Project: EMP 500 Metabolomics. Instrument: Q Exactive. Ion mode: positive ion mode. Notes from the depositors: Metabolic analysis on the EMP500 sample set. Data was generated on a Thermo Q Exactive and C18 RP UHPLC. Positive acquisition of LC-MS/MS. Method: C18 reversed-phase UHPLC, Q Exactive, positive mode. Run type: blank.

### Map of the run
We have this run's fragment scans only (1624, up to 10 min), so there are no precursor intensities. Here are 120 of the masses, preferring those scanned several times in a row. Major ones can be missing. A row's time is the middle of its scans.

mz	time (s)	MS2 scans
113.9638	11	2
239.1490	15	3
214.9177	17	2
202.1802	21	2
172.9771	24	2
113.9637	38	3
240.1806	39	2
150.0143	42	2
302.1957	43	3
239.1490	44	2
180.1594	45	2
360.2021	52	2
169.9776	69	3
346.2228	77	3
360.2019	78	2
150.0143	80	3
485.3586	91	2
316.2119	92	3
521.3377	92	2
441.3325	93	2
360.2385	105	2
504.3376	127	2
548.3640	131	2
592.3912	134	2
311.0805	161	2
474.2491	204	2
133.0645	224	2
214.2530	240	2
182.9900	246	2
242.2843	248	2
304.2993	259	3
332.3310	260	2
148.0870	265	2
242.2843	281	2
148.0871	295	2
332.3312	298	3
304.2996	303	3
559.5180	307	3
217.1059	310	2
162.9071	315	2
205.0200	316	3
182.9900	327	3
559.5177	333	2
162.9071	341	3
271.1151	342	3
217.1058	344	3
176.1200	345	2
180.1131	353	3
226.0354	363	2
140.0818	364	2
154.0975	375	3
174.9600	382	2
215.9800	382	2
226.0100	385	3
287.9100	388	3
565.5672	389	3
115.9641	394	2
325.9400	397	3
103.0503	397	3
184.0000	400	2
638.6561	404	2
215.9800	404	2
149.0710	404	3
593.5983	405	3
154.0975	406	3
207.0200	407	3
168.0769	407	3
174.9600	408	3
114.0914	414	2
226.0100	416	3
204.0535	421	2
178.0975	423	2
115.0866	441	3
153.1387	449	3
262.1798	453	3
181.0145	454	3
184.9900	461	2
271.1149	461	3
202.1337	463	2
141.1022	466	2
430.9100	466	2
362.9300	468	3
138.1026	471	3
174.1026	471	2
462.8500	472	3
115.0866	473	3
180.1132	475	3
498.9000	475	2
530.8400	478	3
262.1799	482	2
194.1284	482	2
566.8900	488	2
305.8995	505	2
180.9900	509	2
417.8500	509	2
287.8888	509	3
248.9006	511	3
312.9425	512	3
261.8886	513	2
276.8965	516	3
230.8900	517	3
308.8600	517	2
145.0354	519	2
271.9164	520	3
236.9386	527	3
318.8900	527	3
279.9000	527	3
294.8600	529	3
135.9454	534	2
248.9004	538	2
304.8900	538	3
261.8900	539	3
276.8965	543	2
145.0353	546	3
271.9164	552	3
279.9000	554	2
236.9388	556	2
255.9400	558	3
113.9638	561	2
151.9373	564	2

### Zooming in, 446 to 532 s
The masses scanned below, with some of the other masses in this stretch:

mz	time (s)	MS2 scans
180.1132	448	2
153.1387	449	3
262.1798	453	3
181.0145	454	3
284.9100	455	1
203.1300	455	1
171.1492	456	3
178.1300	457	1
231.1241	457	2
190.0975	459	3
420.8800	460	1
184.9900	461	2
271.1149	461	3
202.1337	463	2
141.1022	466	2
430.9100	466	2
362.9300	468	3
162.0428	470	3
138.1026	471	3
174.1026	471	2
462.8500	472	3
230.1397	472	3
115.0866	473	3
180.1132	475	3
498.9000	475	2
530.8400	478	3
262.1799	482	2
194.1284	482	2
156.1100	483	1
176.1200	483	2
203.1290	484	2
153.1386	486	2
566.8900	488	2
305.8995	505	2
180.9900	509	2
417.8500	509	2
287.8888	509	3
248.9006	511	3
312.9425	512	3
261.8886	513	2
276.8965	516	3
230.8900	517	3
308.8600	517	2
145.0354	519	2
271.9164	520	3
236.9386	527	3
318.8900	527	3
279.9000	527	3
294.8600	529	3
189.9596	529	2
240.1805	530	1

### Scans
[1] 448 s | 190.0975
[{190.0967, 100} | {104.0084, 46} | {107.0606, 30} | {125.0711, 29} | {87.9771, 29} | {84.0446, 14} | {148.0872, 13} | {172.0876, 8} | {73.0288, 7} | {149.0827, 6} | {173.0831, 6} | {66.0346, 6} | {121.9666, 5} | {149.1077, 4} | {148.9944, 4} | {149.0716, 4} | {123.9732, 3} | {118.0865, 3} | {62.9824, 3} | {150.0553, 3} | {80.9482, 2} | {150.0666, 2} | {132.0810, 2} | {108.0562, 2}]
Neutral losses: H2O to 172.0876, C2H2O to 148.0872. Fragment formulas: 125.0711 C6H9N2O+, 107.0606 C6H7N2+. Ion formula probably C10H12N3O+.
Candidates for C10H11N3O [M+H]+, with the chance of each: Cc1cc(C)n2c(=O)cc(C)nc2n1 (in silico) 11% | not listed 89%

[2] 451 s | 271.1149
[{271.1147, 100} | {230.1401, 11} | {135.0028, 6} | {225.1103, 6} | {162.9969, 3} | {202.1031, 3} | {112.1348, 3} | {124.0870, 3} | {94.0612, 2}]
Likely inorganic or metal-containing ion. This scan alone may not settle the call.

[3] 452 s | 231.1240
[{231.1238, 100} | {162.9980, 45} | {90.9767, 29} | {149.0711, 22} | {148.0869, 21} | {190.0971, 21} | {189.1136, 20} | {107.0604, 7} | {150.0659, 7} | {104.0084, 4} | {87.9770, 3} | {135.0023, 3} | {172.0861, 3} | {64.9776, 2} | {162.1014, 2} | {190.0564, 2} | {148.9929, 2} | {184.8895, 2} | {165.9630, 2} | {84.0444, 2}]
Neutral losses: C2H2O to 189.1136. Composition C12H15N4O+; not identified further. This scan alone may not settle the call.

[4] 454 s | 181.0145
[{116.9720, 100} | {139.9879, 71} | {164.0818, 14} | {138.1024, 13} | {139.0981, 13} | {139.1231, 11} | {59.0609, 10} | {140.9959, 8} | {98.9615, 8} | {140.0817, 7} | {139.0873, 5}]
Likely nickel adduct ion: NiC6H9N3+.

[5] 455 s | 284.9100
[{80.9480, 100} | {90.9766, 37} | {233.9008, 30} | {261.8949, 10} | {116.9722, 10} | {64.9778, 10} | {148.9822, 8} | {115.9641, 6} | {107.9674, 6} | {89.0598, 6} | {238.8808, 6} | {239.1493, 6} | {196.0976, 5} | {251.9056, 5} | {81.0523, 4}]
Likely inorganic or metal-containing ion.

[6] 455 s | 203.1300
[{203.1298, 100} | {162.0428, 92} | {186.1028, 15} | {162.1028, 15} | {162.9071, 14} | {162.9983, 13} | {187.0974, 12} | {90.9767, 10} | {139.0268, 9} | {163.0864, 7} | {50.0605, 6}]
Neutral losses: NH3 to 186.1028. Ion formula probably C11H15N4+. This spectrum alone may not be enough to confirm it.

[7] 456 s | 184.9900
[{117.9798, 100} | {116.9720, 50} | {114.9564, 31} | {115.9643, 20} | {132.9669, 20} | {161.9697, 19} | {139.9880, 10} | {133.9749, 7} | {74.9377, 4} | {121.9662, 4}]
Likely inorganic or metal-containing ion.

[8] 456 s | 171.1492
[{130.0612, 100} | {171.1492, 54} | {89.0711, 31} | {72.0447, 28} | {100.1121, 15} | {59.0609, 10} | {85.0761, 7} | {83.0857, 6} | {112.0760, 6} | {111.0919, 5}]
Fragments: 100.1121 C6H14N+, 89.0711 C3H9N2O+, 85.0761 C4H9N2+, 83.0857 C6H11+, 72.0447 C3H6NO+, 59.0609 C2H7N2+. Likely formula C9H18N2O ([M+H]+, ion C9H19N2O+).

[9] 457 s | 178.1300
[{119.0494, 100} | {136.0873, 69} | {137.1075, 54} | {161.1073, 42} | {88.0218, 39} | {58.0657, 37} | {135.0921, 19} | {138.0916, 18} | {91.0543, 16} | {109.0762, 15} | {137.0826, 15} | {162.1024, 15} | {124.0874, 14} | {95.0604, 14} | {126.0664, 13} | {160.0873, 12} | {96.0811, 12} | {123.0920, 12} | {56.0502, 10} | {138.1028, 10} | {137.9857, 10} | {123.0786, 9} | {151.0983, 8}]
Low-mass fragments fit 96.0811 C6H10N+. No confident formula. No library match.

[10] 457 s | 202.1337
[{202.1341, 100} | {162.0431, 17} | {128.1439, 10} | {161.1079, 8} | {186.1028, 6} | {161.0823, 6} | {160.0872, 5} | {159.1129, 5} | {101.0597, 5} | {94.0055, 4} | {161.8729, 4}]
Neutral losses: C3H6 to 160.0872. Ion formula probably C12H16N3+. This scan alone may not settle the call.

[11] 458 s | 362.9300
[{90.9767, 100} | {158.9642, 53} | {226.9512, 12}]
Likely salt cluster ion.

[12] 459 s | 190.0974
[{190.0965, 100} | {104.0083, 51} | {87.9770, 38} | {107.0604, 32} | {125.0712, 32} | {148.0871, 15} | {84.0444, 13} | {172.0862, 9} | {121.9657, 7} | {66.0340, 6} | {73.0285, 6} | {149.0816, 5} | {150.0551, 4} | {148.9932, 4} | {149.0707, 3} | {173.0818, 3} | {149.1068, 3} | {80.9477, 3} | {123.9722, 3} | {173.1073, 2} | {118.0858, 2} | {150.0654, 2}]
Neutral losses: H2O to 172.0862, C2H2O to 148.0871. Fragments: 125.0712 C6H9N2O+, 107.0604 C6H7N2+. Ion formula probably C10H12N3O+.
Candidates for C10H11N3O [M+H]+, with the chance of each: Cc1cc(C)n2c(=O)cc(C)nc2n1 (in silico) 11% | not listed 89%

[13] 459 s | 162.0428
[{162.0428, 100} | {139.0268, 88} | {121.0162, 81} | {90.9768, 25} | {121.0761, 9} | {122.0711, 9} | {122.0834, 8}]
No confident formula. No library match.

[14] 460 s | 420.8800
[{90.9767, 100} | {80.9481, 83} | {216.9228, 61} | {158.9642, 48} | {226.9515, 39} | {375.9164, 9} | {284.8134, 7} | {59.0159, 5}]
Likely inorganic or metal-containing ion.

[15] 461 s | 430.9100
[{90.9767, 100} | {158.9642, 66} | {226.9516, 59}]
Likely salt cluster ion.

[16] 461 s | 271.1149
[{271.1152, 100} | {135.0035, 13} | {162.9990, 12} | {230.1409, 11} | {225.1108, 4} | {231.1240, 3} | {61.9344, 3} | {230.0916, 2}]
Likely inorganic or metal-containing ion. This scan alone may not settle the call.

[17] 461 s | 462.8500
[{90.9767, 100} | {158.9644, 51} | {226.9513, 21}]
Likely salt cluster ion: C4H8O10Cl2Na6K+.

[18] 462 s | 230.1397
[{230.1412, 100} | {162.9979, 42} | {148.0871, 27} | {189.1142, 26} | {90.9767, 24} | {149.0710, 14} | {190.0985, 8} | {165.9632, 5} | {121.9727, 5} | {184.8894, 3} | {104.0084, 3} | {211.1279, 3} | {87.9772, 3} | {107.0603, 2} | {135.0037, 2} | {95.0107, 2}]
Ion formula probably C12H16N5+. This scan alone may not settle the call.

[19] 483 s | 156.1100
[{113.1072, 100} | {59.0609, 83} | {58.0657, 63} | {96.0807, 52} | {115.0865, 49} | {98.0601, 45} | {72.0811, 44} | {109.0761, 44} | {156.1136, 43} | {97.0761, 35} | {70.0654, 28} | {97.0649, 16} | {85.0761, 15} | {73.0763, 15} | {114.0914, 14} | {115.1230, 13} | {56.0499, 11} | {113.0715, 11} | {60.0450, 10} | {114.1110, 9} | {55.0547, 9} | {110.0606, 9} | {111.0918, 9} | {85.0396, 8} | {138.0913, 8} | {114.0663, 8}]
Low-mass fragments fit 73.0763 C3H9N2+, 72.0811 C4H10N+, 60.0450 C2H6NO+, 59.0609 C2H7N2+, 58.0657 C3H8N+. No confident formula. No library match.

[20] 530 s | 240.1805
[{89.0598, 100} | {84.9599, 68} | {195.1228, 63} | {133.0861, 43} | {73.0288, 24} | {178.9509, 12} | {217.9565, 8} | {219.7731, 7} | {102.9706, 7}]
Neutral losses: C2H7N to 195.1228. Peaks explained: 195.1228 C8H19O5+, 89.0598 C4H9O2+. [M+NH4]+ of C10H22O5; a weak lead is 3,6,9,12-Tetraoxatetradecan-1-ol, CCOCCOCCOCCOCCO or something close to it. Likely class: Organooxygen compounds.
Candidates for C10H22O5 [M+NH4]+, with the chance of each: 3,6,9,12-Tetraoxatetradecan-1-ol, CCOCCOCCOCCOCCO 43% | not listed 57%

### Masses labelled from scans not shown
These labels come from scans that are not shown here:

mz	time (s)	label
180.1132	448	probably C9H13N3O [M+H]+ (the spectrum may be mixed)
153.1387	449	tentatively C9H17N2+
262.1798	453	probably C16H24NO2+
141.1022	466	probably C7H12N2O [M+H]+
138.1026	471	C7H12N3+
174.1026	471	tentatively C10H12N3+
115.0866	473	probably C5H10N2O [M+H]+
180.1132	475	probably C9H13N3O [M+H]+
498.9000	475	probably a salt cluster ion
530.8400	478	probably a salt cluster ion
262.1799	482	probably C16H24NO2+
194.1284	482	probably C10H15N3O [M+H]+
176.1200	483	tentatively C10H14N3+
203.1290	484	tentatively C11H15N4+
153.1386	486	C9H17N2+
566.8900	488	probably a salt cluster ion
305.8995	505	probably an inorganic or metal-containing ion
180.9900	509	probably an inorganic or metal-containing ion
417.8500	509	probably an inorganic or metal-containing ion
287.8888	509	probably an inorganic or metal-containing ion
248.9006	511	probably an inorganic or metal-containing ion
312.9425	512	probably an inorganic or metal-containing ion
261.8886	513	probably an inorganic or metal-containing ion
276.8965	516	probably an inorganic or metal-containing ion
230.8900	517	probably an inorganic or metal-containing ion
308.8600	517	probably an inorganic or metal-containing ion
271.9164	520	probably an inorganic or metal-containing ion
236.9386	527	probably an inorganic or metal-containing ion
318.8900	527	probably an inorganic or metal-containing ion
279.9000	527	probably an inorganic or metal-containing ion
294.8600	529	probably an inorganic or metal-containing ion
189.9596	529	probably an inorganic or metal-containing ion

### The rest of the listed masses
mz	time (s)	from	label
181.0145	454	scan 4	probably a nickel adduct ion
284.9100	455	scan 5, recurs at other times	probably an inorganic or metal-containing ion (perhaps background, or a peak's tail)
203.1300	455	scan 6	tentatively C11H15N4+
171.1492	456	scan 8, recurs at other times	probably C9H18N2O [M+H]+ (perhaps background, or a peak's tail)
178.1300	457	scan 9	unknown
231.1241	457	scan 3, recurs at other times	probably C12H15N4O+ (perhaps background, or a peak's tail)
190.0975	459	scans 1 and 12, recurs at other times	tentatively C10H12N3O+ (perhaps background, or a peak's tail)
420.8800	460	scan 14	probably an inorganic or metal-containing ion
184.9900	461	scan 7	probably an inorganic or metal-containing ion
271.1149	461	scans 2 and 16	probably an inorganic or metal-containing ion
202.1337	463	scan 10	tentatively C12H16N3+
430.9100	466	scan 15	probably a salt cluster ion
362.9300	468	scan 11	probably a salt cluster ion
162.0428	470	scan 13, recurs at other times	unknown (perhaps background, or a peak's tail)
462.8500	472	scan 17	probably a salt cluster ion
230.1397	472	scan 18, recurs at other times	tentatively C12H16N5+ (perhaps background, or a peak's tail)
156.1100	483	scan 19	unknown
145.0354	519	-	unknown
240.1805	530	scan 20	tentatively 3,6,9,12-Tetraoxatetradecan-1-ol or an isomer, C10H22O5 [M+NH4]+, usually a lab contaminant